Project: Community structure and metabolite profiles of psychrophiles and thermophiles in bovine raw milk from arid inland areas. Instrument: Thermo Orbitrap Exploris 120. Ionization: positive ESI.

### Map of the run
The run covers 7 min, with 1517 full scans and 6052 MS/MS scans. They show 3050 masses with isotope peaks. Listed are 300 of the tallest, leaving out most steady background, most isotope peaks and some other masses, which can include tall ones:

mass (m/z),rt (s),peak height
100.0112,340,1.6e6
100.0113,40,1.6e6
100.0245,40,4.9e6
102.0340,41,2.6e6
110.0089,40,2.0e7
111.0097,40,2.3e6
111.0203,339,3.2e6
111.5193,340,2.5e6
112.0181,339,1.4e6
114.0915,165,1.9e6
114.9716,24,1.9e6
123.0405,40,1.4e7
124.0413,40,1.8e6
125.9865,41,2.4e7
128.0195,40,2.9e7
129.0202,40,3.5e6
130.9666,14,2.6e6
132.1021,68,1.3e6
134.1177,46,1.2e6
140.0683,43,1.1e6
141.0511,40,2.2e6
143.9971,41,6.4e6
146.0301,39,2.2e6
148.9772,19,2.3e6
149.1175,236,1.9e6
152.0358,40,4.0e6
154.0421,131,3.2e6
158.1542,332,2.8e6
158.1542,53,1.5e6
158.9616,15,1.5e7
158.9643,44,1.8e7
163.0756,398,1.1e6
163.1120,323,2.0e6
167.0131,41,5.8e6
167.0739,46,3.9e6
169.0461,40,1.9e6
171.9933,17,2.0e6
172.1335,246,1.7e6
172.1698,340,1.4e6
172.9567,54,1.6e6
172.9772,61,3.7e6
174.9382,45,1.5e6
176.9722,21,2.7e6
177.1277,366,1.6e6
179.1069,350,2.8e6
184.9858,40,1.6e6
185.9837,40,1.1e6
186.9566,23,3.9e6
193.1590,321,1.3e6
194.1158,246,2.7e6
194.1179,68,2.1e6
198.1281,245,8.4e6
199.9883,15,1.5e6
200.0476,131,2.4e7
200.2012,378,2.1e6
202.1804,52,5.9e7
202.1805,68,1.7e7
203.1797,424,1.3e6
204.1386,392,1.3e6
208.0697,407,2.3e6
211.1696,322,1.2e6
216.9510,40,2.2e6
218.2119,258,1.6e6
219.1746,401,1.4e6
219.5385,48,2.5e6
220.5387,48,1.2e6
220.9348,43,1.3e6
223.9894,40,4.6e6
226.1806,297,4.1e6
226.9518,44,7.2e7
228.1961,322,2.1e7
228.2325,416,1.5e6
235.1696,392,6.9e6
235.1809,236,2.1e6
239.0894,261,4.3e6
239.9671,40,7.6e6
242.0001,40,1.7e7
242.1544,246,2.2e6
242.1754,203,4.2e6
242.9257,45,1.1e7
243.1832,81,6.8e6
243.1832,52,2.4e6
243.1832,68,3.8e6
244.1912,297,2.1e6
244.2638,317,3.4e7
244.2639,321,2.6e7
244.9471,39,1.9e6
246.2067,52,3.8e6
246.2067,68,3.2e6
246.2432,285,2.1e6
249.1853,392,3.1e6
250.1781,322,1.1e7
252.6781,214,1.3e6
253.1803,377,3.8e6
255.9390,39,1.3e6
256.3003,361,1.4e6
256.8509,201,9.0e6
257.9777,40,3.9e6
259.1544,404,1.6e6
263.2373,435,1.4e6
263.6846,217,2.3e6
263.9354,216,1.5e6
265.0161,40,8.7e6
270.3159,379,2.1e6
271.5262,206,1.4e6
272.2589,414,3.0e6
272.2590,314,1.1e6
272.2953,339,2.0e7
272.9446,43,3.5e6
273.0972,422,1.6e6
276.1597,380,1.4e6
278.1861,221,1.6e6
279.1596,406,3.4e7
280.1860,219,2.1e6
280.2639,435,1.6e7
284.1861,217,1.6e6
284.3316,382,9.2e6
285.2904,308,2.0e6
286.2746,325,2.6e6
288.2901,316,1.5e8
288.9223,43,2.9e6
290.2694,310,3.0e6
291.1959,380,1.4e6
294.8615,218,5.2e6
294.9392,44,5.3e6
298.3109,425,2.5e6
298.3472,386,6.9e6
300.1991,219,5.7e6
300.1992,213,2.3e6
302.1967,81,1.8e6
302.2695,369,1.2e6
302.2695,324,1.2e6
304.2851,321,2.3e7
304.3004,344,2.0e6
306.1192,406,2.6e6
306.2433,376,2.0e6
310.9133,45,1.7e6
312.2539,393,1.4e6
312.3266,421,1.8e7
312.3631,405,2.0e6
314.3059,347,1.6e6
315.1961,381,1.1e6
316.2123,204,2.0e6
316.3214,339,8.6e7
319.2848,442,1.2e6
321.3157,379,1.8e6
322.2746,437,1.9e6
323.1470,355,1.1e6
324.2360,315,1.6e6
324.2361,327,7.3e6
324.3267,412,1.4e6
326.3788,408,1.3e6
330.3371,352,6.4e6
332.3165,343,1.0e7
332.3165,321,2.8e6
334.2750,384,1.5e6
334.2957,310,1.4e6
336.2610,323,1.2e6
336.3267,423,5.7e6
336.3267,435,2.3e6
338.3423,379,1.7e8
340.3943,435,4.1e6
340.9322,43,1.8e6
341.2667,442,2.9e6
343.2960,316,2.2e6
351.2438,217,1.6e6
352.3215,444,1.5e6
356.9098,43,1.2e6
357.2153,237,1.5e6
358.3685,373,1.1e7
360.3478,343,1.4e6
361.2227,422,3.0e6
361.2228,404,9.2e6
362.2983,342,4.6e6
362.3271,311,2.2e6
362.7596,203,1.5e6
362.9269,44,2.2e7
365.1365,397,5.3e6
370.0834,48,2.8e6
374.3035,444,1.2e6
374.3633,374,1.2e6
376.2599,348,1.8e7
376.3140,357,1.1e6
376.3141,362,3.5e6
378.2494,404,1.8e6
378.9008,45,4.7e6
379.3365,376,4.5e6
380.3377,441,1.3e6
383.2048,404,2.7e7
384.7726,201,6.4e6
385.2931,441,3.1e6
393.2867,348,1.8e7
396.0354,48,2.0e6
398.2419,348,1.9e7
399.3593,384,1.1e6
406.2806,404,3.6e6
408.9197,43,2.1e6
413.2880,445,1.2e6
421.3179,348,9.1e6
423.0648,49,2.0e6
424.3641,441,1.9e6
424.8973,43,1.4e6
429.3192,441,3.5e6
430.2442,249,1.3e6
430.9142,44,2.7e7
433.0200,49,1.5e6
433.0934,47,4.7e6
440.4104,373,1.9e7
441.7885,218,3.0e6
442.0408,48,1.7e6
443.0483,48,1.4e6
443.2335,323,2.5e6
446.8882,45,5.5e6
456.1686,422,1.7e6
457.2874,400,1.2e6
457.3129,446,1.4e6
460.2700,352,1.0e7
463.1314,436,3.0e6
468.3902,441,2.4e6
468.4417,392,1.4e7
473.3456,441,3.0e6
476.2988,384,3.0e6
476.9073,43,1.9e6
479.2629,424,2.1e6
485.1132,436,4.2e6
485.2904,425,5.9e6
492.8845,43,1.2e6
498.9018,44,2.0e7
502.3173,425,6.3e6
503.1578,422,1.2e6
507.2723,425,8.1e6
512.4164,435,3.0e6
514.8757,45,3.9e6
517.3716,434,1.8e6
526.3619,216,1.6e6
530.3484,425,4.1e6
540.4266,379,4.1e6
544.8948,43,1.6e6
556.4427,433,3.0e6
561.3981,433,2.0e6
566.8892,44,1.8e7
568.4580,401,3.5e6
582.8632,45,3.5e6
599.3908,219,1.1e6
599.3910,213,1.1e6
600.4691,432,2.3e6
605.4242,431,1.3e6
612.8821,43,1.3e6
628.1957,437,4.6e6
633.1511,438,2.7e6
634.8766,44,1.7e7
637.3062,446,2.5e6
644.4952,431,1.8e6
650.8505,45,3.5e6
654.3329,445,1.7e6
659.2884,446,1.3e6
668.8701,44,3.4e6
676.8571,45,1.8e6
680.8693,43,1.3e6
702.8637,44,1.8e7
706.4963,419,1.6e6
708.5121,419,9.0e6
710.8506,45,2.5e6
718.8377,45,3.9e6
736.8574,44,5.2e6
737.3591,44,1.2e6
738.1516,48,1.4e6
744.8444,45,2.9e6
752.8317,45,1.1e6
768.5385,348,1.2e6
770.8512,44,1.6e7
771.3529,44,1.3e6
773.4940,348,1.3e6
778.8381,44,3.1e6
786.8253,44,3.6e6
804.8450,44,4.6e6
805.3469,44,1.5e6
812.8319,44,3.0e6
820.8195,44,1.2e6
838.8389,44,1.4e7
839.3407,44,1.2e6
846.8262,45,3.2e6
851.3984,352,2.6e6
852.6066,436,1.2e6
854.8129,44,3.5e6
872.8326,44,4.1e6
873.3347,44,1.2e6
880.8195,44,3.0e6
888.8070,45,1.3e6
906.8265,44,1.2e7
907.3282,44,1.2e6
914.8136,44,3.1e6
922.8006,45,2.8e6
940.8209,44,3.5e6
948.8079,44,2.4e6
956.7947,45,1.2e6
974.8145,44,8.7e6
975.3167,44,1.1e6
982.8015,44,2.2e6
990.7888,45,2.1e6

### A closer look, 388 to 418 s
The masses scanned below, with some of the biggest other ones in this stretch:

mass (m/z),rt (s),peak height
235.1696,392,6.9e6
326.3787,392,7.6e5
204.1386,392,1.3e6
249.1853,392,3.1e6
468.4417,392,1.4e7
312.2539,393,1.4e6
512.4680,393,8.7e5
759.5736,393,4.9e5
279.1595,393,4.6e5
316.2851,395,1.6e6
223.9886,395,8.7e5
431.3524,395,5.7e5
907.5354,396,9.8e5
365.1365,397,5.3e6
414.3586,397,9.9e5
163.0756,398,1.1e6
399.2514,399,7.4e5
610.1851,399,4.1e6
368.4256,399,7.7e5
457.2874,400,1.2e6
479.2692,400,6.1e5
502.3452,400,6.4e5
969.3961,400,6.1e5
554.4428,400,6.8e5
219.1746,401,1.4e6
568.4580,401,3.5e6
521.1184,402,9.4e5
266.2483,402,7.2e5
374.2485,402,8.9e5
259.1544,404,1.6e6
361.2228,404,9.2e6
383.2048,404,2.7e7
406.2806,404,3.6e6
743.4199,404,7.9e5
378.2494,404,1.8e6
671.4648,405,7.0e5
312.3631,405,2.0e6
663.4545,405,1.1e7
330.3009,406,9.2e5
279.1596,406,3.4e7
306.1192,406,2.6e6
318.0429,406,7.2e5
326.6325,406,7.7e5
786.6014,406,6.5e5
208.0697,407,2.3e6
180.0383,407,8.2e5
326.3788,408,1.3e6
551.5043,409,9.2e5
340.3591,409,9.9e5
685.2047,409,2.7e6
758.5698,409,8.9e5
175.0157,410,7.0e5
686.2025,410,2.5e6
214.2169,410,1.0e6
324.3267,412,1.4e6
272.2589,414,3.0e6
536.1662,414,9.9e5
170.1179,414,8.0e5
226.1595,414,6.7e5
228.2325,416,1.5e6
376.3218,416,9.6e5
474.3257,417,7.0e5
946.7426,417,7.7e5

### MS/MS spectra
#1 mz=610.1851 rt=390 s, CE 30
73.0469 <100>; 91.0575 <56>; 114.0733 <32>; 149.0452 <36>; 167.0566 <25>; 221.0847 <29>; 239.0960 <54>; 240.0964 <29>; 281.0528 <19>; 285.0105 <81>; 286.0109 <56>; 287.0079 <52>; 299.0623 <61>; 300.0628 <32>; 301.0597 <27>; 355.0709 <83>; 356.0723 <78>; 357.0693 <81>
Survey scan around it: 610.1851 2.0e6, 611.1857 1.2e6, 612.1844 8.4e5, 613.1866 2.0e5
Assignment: Fragments with one fitting formula: 167.0566 C6H7N4O2+. No formula scored well. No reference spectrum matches.

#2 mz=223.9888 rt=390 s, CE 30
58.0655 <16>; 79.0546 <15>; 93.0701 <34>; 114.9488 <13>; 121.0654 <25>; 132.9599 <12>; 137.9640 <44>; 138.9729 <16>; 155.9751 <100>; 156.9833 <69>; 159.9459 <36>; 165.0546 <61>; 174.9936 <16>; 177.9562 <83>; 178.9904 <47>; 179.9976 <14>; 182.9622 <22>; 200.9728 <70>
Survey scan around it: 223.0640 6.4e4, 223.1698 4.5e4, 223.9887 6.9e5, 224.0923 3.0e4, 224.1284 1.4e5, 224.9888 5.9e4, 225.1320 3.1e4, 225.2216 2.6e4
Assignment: Reads as inorganic or metal-containing ion. Confidence 0.80.

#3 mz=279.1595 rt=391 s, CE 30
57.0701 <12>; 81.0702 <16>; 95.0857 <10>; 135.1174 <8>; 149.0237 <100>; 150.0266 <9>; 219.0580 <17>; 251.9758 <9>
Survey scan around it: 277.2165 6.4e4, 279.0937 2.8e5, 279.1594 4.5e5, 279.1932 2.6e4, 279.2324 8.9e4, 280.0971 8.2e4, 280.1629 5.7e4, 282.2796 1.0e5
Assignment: [M+H]+ of C16H22O4; a weak lead is Dibutyl phthalate, CCCCOC(=O)c1ccccc1C(=O)OCCCC or something close to it. Confidence 0.65. Class: Benzene and substituted derivatives.
Annotated peaks: 149.0237 C8H5O3+ | 135.1174 C10H15+ | 95.0857 C7H11+ | 81.0702 C6H9+ | 57.0701 C4H9+

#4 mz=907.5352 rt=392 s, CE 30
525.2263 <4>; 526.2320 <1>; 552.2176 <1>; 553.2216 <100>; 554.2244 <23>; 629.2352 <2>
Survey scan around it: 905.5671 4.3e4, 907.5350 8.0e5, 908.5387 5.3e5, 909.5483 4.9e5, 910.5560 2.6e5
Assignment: Best ion formula, uncertain: C55H72N4NaO6+. Confidence 0.51.
Possible structures for C55H72N4O6 [M+Na]+ (probability): Pheophytin-b, C=Cc1c(C)c2cc3nc(c4c5[nH]c(cc6nc(cc1[nH]2)C(C=O)=C6CC)c(C)c5C(=O)C4C(=O)OC)C(CCC(=O)OCC=C(C)CCCC(C)CCCC(C)CCCC(C)C)C3C, p=0.13 | none of these, p=0.87
Annotated peaks: 553.2216 C33H30N4NaO3+

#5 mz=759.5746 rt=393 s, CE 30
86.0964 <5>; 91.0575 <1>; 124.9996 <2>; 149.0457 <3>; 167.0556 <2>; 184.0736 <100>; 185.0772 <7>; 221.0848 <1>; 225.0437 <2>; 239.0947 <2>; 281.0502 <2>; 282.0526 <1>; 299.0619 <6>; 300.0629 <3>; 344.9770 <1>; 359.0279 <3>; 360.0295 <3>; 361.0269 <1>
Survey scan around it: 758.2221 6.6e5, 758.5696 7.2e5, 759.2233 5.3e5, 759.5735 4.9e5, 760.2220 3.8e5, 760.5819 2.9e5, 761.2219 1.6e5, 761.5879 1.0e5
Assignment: A weak lead: PC 34:2, C42H80NO8P, [M+H]+. What was isolated is the M+1 isotope of that ion. Confidence 0.50. The spectrum may be mixed.

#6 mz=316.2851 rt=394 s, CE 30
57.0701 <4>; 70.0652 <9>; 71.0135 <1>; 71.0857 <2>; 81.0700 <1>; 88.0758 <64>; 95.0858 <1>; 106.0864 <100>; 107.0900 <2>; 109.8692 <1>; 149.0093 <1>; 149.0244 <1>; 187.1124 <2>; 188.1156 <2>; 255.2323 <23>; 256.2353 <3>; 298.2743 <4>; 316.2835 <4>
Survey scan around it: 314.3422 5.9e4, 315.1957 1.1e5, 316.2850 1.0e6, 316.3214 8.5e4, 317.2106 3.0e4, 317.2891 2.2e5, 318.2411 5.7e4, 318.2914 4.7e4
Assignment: Likely N,N-bis(2-hydroxyethyl)tetradecanamide, CCCCCCCCCCCCCC(=O)N(CCO)CCO or a close isomer (C18H37NO3, [M+H]+). Confidence 0.73. Class: Fatty Acyls.
Annotated peaks: 316.2835 precursor | 255.2323 C16H31O2+ | 106.0864 C4H12NO2+ | 88.0758 C4H10NO+ | 70.0652 C4H8N+

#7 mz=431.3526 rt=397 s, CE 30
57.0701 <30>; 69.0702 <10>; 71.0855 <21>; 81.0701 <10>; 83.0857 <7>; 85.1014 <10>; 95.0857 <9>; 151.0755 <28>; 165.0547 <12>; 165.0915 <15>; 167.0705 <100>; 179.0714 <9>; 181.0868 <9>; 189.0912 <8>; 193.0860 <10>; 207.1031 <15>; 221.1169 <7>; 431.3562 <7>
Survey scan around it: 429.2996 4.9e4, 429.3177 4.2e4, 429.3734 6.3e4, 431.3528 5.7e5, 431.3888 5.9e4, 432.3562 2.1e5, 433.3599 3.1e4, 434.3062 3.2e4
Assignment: Likely formula C28H46O3 ([M+H]+, ion C28H47O3+). Confidence 0.75.
Possible structures for C28H46O3 [M+H]+ (probability): CC(=CCC1=C(O)C(C)=C(C)C(=O)C1=O)CCCC(C)CCCC(C)CCCC(C)C, p=0.25 | CC1=C(C)C2=C(CCC(C)(CCCC(C)CCCC(C)CCCC(C)C)O2)C(=O)C1=O, p=0.19 | 2-hexadecyl-2,7,8-trimethyl-3,4-dihydrochromene-5,6-dione, CCCCCCCCCCCCCCCCC1(C)CCC2=C(O1)C(C)=C(C)C(=O)C2=O, p=0.03 | none of these, p=0.53
Annotated peaks: 431.3562 precursor | 221.1169 C13H17O3+ | 193.0860 C11H13O3+ | 189.0912 C12H13O2+ | 181.0868 C10H13O3+ | 179.0714 C10H11O3+ | 167.0705 C9H11O3+ | 165.0915 C10H13O2+ | 165.0547 C9H9O3+ | 151.0755 C9H11O2+ | 95.0857 C7H11+ | 85.1014 C6H13+ | 83.0857 C6H11+ | 81.0701 C6H9+ | 71.0855 C5H11+ | 69.0702 C5H9+ | 57.0701 C4H9+

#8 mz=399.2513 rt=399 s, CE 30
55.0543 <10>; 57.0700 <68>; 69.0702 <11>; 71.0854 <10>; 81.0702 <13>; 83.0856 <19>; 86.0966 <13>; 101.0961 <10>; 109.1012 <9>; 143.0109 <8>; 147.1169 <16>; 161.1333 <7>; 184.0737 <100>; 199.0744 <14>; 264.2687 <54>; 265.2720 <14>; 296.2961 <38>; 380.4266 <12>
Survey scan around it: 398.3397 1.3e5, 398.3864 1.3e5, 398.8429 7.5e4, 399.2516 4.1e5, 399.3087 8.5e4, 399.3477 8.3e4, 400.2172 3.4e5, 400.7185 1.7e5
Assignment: Fragments with one fitting formula: 147.1169 C11H15+, 109.1012 C8H13+, 101.0961 C6H13O+, 86.0966 C5H12N+, 83.0856 C6H11+, 81.0702 C6H9+, 71.0854 C5H11+, 69.0702 C5H9+, 57.0700 C4H9+, 55.0543 C4H7+. No formula scored well. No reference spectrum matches.

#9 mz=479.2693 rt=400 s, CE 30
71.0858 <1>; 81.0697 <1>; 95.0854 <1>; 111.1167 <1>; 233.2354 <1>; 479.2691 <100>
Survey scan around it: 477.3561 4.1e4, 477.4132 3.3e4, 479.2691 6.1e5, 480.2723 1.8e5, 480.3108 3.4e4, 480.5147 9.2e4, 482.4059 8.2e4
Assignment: Best ion formula, uncertain: C28H41NaO3P+. This ion alone may not settle the call. Confidence 0.69.
Annotated peaks: 479.2691 precursor | 111.1167 C8H15+ | 95.0854 C7H11+ | 81.0697 C6H9+ | 71.0858 C5H11+

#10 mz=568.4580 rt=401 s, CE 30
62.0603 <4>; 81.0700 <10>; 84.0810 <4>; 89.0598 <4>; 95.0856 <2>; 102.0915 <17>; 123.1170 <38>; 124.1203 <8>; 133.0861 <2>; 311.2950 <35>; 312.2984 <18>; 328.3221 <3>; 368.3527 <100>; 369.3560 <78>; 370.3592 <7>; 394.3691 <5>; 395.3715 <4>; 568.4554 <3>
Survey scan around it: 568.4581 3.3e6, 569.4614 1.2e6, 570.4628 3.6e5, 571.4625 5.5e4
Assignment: Likely formula C33H61NO6 ([M+H]+, ion C33H62NO6+). Confidence 0.84.
Possible structures for C33H61NO6 [M+H]+ (probability): CCCCCCCCCCCCCCCCCC(=O)OCCN1C(C)(C)CC(OC(=O)CCC(=O)O)CC1(C)C (in silico), p=0.21 | none of these, p=0.79
Annotated peaks: 568.4554 precursor | 394.3691 C25H48NO2+ | 368.3527 C23H46NO2+ | 311.2950 C20H39O2+ | 123.1170 C9H15+ | 102.0915 C5H12NO+ | 81.0700 C6H9+

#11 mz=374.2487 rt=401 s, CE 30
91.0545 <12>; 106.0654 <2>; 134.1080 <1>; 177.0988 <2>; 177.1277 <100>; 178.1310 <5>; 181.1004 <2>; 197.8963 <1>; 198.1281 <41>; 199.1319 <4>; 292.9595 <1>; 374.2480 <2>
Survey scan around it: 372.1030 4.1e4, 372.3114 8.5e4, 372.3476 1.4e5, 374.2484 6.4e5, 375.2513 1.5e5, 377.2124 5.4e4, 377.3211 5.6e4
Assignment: Best ion formula, uncertain: C26H32NO+. Confidence 0.50.
Annotated peaks: 374.2480 precursor | 198.1281 C14H16N+ | 177.1277 C12H17O+ | 91.0545 C7H7+

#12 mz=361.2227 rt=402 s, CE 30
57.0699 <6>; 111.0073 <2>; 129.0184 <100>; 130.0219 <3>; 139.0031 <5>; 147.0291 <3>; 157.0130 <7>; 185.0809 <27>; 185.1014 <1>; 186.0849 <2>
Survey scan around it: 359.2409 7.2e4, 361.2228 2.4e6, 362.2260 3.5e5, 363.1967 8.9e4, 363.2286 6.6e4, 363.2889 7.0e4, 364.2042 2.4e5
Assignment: Tributyl citrate, C18H32O7, [M+H]+, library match (level 2). SMILES CCCCOC(=O)CC(O)(CC(=O)OCCCC)C(=O)OCCCC Stereochemistry is not determined.
Annotated peaks: 185.0809 C9H13O4+ | 157.0130 C6H5O5+ | 129.0184 C5H5O4+ | 111.0073 C5H3O3+ | 57.0699 C4H9+

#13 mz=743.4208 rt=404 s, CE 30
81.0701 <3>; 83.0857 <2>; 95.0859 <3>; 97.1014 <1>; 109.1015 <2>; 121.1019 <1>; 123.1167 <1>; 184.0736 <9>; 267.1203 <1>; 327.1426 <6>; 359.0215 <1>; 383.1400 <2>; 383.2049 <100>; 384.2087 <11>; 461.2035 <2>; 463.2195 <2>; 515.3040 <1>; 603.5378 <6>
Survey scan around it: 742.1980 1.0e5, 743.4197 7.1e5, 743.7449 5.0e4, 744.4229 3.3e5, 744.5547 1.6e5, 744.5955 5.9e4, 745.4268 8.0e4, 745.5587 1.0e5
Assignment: Comes out with scan 12, and the two masses fit one molecule, C18H32O7, as [M+H]+ there and [2M+Na]+ here. Likely Tributyl citrate, CCCCOC(=O)CC(O)(CC(=O)OCCCC)C(=O)OCCCC (C18H32O7, [2M+Na]+). Confidence 0.83. Class: Carboxylic acids and derivatives. This ion alone may not settle the call.
Annotated peaks: 383.2049 C18H32NaO7+ | 327.1426 C14H24NaO7+

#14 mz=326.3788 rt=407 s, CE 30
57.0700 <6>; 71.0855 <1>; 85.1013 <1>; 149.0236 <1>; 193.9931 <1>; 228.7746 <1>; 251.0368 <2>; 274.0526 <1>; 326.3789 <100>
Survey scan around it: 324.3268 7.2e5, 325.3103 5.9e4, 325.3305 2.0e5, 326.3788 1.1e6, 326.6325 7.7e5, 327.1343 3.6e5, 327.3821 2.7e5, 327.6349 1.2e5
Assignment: Best ion formula, uncertain: C22H48N+. Confidence 0.73. The spectrum may be mixed.
Annotated peaks: 326.3789 precursor | 85.1013 C6H13+ | 71.0855 C5H11+ | 57.0700 C4H9+

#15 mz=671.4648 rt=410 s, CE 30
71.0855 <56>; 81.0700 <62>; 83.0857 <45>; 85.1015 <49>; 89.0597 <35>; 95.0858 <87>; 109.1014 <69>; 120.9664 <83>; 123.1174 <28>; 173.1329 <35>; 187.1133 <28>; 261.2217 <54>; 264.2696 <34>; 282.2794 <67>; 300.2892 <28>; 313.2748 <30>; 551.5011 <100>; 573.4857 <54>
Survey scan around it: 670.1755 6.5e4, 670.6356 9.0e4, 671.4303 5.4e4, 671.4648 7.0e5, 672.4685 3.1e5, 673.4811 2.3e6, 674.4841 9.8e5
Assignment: The ion is C37H68O8P+. Confidence 0.96. Class: Glycerophospholipids. A better scan would help confirm this.
Annotated peaks: 313.2748 C19H37O3+ | 261.2217 C18H29O+ | 173.1329 C13H17+ | 123.1174 C9H15+ | 109.1014 C8H13+ | 95.0858 C7H11+ | 85.1015 C6H13+ | 83.0857 C6H11+ | 81.0700 C6H9+ | 71.0855 C5H11+

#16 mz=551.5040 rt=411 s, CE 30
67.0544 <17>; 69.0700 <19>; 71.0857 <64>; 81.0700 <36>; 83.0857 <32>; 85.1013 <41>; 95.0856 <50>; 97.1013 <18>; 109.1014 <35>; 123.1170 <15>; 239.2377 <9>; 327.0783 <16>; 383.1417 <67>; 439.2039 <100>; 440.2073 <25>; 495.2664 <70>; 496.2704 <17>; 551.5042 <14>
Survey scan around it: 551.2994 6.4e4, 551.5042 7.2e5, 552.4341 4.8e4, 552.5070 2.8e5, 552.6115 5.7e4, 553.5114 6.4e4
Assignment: The ion is C35H67O4+. Confidence 0.98.
Annotated peaks: 551.5042 precursor | 239.2377 C16H31O+ | 123.1170 C9H15+ | 109.1014 C8H13+ | 97.1013 C7H13+ | 95.0856 C7H11+ | 85.1013 C6H13+ | 83.0857 C6H11+ | 81.0700 C6H9+ | 71.0857 C5H11+ | 69.0700 C5H9+ | 67.0544 C5H7+

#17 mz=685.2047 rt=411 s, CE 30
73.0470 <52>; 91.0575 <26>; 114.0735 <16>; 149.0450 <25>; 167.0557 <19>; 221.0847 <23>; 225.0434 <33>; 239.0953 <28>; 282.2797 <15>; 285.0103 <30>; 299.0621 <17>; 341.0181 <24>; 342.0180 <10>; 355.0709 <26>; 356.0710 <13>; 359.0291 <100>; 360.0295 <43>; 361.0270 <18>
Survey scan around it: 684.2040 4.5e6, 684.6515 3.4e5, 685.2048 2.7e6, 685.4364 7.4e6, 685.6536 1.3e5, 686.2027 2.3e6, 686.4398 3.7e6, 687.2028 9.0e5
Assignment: Reads as siloxane background ion. Confidence 0.95. The spectrum may be mixed.

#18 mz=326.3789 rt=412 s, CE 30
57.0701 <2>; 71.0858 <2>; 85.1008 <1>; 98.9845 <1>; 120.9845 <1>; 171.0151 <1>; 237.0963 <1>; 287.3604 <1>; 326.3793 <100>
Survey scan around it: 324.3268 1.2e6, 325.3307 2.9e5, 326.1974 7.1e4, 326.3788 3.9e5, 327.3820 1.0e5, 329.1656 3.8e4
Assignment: Best ion formula, uncertain: C22H48N+. A better scan would help confirm this.

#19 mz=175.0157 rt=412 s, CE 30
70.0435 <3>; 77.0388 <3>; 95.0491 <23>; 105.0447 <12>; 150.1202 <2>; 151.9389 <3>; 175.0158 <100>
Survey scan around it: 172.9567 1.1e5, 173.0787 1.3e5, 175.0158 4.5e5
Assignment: Likely Phenylphosphoric acid, O=P(O)(O)Oc1ccccc1 (C6H7O4P, [M+H]+). Confidence 0.85. Class: Organic phosphoric acids and derivatives.
Possible structures for C6H7O4P [M+H]+ (probability): Phenylphosphoric acid, O=P(O)(O)Oc1ccccc1, p=0.85 | O=[PH](O)OOc1ccccc1 (in silico), p=0.03 | none of these, p=0.12
Annotated peaks: 175.0158 precursor | 95.0491 C6H7O+ | 77.0388 C6H5+ phenyl

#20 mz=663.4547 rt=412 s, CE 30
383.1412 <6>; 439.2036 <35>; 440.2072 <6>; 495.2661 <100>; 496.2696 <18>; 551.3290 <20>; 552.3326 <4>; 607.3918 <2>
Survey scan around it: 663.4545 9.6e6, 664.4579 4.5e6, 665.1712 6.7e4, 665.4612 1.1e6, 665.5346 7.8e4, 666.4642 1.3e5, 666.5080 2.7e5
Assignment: Likely Tris(2,4-di-tert-butylphenyl)phosphate, CC(C)(C)c1ccc(OP(=O)(Oc2ccc(C(C)(C)C)cc2C(C)(C)C)Oc2ccc(C(C)(C)C)cc2C(C)(C)C)c(C(C)(C)C)c1 (C42H63O4P, [M+H]+). Confidence 0.83. Class: Organic phosphoric acids and derivatives.
Possible structures for C42H63O4P [M+H]+ (probability): Tris(2,4-di-tert-butylphenyl)phosphate, CC(C)(C)c1ccc(OP(=O)(Oc2ccc(C(C)(C)C)cc2C(C)(C)C)Oc2ccc(C(C)(C)C)cc2C(C)(C)C)c(C(C)(C)C)c1, p=0.83 | none of these, p=0.17
Annotated peaks: 551.3290 C34H48O4P+ | 495.2661 C30H40O4P+ | 439.2036 C26H32O4P+ | 383.1412 C22H24O4P+

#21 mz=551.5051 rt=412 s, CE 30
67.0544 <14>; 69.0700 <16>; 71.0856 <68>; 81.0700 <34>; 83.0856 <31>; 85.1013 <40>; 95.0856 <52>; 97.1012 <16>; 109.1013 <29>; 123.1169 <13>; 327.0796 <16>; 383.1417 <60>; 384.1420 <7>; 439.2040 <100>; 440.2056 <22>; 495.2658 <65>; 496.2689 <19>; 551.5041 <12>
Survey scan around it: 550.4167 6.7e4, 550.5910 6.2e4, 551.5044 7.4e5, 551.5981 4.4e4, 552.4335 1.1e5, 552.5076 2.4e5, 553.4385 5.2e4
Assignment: The ion is C35H67O4+. Confidence 0.98. Class: Glycerolipids.
Annotated peaks: 551.5041 precursor | 123.1169 C9H15+ | 109.1013 C8H13+ | 97.1012 C7H13+ | 95.0856 C7H11+ | 85.1013 C6H13+ | 83.0856 C6H11+ | 81.0700 C6H9+ | 71.0856 C5H11+ | 69.0700 C5H9+ | 67.0544 C5H7+

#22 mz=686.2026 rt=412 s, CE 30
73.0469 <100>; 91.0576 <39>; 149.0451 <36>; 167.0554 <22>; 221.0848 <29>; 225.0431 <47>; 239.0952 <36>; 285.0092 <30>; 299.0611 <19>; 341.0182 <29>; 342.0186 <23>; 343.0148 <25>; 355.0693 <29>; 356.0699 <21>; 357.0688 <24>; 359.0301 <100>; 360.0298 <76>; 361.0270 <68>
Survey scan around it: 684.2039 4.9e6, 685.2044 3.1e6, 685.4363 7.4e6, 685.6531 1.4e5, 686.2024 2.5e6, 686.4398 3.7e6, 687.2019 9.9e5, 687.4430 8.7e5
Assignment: Reads as siloxane background ion. Confidence 0.95. The spectrum may be mixed.

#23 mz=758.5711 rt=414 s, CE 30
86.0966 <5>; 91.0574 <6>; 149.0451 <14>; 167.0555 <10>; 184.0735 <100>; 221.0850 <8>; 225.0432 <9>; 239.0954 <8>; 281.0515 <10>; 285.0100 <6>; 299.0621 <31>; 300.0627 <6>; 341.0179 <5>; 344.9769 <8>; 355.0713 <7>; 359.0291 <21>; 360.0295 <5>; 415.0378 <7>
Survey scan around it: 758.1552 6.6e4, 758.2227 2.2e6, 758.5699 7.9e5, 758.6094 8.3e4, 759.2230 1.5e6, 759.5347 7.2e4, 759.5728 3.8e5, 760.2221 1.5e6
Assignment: Fragments with one fitting formula: 149.0451 C5H9O5+, 86.0966 C5H12N+. No formula scored well. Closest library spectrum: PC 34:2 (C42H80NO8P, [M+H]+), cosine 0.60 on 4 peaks; too weak to name it. The spectrum may be mixed.

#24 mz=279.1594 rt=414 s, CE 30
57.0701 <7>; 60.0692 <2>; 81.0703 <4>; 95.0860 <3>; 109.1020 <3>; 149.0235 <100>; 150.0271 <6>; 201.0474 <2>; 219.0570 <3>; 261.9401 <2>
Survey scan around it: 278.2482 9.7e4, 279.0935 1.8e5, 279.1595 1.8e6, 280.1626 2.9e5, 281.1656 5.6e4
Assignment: [M+H]+ of C16H22O4; a weak lead is Dibutyl phthalate, CCCCOC(=O)c1ccccc1C(=O)OCCCC or something close to it. Confidence 0.67. Class: Benzene and substituted derivatives.
Annotated peaks: 149.0235 C8H5O3+ | 57.0701 C4H9+

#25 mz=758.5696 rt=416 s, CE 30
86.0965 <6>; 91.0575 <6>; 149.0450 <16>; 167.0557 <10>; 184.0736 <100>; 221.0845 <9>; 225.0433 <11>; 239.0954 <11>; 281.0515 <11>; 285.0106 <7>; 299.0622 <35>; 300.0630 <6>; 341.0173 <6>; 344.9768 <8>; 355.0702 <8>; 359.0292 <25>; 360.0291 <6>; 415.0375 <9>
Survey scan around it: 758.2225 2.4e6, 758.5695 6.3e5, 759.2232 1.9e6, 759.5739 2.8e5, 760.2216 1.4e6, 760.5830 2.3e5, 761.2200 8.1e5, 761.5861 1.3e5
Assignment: Fragments with one fitting formula: 149.0450 C5H9O5+, 86.0965 C5H12N+. No formula scored well. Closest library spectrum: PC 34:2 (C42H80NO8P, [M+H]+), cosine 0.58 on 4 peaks; too weak to name it. The spectrum may be mixed.

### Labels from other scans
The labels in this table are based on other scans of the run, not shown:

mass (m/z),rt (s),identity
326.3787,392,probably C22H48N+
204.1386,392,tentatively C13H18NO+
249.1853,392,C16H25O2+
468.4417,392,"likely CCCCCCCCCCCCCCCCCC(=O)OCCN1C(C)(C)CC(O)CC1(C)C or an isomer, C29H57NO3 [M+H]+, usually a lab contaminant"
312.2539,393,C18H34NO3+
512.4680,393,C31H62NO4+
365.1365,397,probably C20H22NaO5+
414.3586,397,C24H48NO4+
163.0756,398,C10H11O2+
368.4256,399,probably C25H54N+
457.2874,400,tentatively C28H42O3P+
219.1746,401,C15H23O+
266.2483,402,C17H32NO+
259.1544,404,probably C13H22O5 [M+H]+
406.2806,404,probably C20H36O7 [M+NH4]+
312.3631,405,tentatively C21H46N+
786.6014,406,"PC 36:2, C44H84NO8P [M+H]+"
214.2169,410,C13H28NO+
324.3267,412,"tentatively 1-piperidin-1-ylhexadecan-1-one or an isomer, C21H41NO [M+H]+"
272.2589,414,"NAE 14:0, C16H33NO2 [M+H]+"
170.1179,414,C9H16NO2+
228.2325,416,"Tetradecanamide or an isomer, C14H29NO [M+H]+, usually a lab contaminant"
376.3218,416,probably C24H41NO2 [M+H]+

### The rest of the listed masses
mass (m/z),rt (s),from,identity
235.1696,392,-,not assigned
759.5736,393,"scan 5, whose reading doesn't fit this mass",not assigned
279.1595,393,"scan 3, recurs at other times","tentatively Dibutyl phthalate or an isomer, C16H22O4 [M+H]+, usually a lab contaminant (perhaps background, or a peak's tail)"
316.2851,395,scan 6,"likely N,N-bis(2-hydroxyethyl)tetradecanamide or an isomer, C18H37NO3 [M+H]+, usually a lab contaminant"
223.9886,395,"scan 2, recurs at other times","probably an inorganic or metal-containing ion (perhaps background, or a peak's tail)"
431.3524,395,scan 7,probably C28H46O3 [M+H]+
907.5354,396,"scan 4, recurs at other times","tentatively C55H72N4NaO6+ (perhaps background, or a peak's tail)"
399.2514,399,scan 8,not assigned
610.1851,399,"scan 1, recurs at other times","not assigned (perhaps background, or a peak's tail)"
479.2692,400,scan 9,tentatively C28H41NaO3P+
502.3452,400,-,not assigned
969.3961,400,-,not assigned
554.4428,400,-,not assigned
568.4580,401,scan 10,probably C33H61NO6 [M+H]+
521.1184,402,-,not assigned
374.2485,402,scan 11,tentatively C26H32NO+
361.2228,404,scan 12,"putatively Tributyl citrate, C18H32O7 [M+H]+, usually a lab contaminant"
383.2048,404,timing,"probably [M+Na]+ of the molecule that gives 361.2228 (putatively Tributyl citrate), usually a lab contaminant"
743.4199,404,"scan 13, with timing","probably [2M+Na]+ of the molecule that gives 361.2228 (putatively Tributyl citrate), usually a lab contaminant"
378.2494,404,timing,"probably [M+NH4]+ of the molecule that gives 361.2228 (putatively Tributyl citrate), usually a lab contaminant"
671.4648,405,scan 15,probably C37H68O8P+
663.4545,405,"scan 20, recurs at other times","likely Tris(2,4-di-tert-butylphenyl)phosphate, C42H63O4P [M+H]+, usually a lab contaminant (perhaps background, or a peak's tail)"
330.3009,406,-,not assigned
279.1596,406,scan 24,"tentatively Dibutyl phthalate or an isomer, C16H22O4 [M+H]+, usually a lab contaminant"
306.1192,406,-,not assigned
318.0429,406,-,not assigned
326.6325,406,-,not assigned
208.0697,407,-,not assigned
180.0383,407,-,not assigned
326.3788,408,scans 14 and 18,tentatively C22H48N+ (the spectrum may be mixed)
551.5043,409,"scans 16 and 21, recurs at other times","C35H67O4+ (perhaps background, or a peak's tail)"
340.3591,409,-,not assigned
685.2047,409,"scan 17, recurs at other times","probably a siloxane background ion (perhaps background, or a peak's tail)"
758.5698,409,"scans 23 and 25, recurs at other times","not assigned (perhaps background, or a peak's tail)"
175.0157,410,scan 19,"likely Phenylphosphoric acid, C6H7O4P [M+H]+"
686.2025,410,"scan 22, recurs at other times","probably a siloxane background ion (perhaps background, or a peak's tail)"
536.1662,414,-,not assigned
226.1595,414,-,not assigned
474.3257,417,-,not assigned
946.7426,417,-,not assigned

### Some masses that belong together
- At 404 s, 4 masses probably come from one molecule, putatively Tributyl citrate (C18H32O7), usually a lab contaminant: 361.2228 [M+H]+, 383.2048 [M+Na]+, 378.2494 [M+NH4]+ and 743.4199 [2M+Na]+.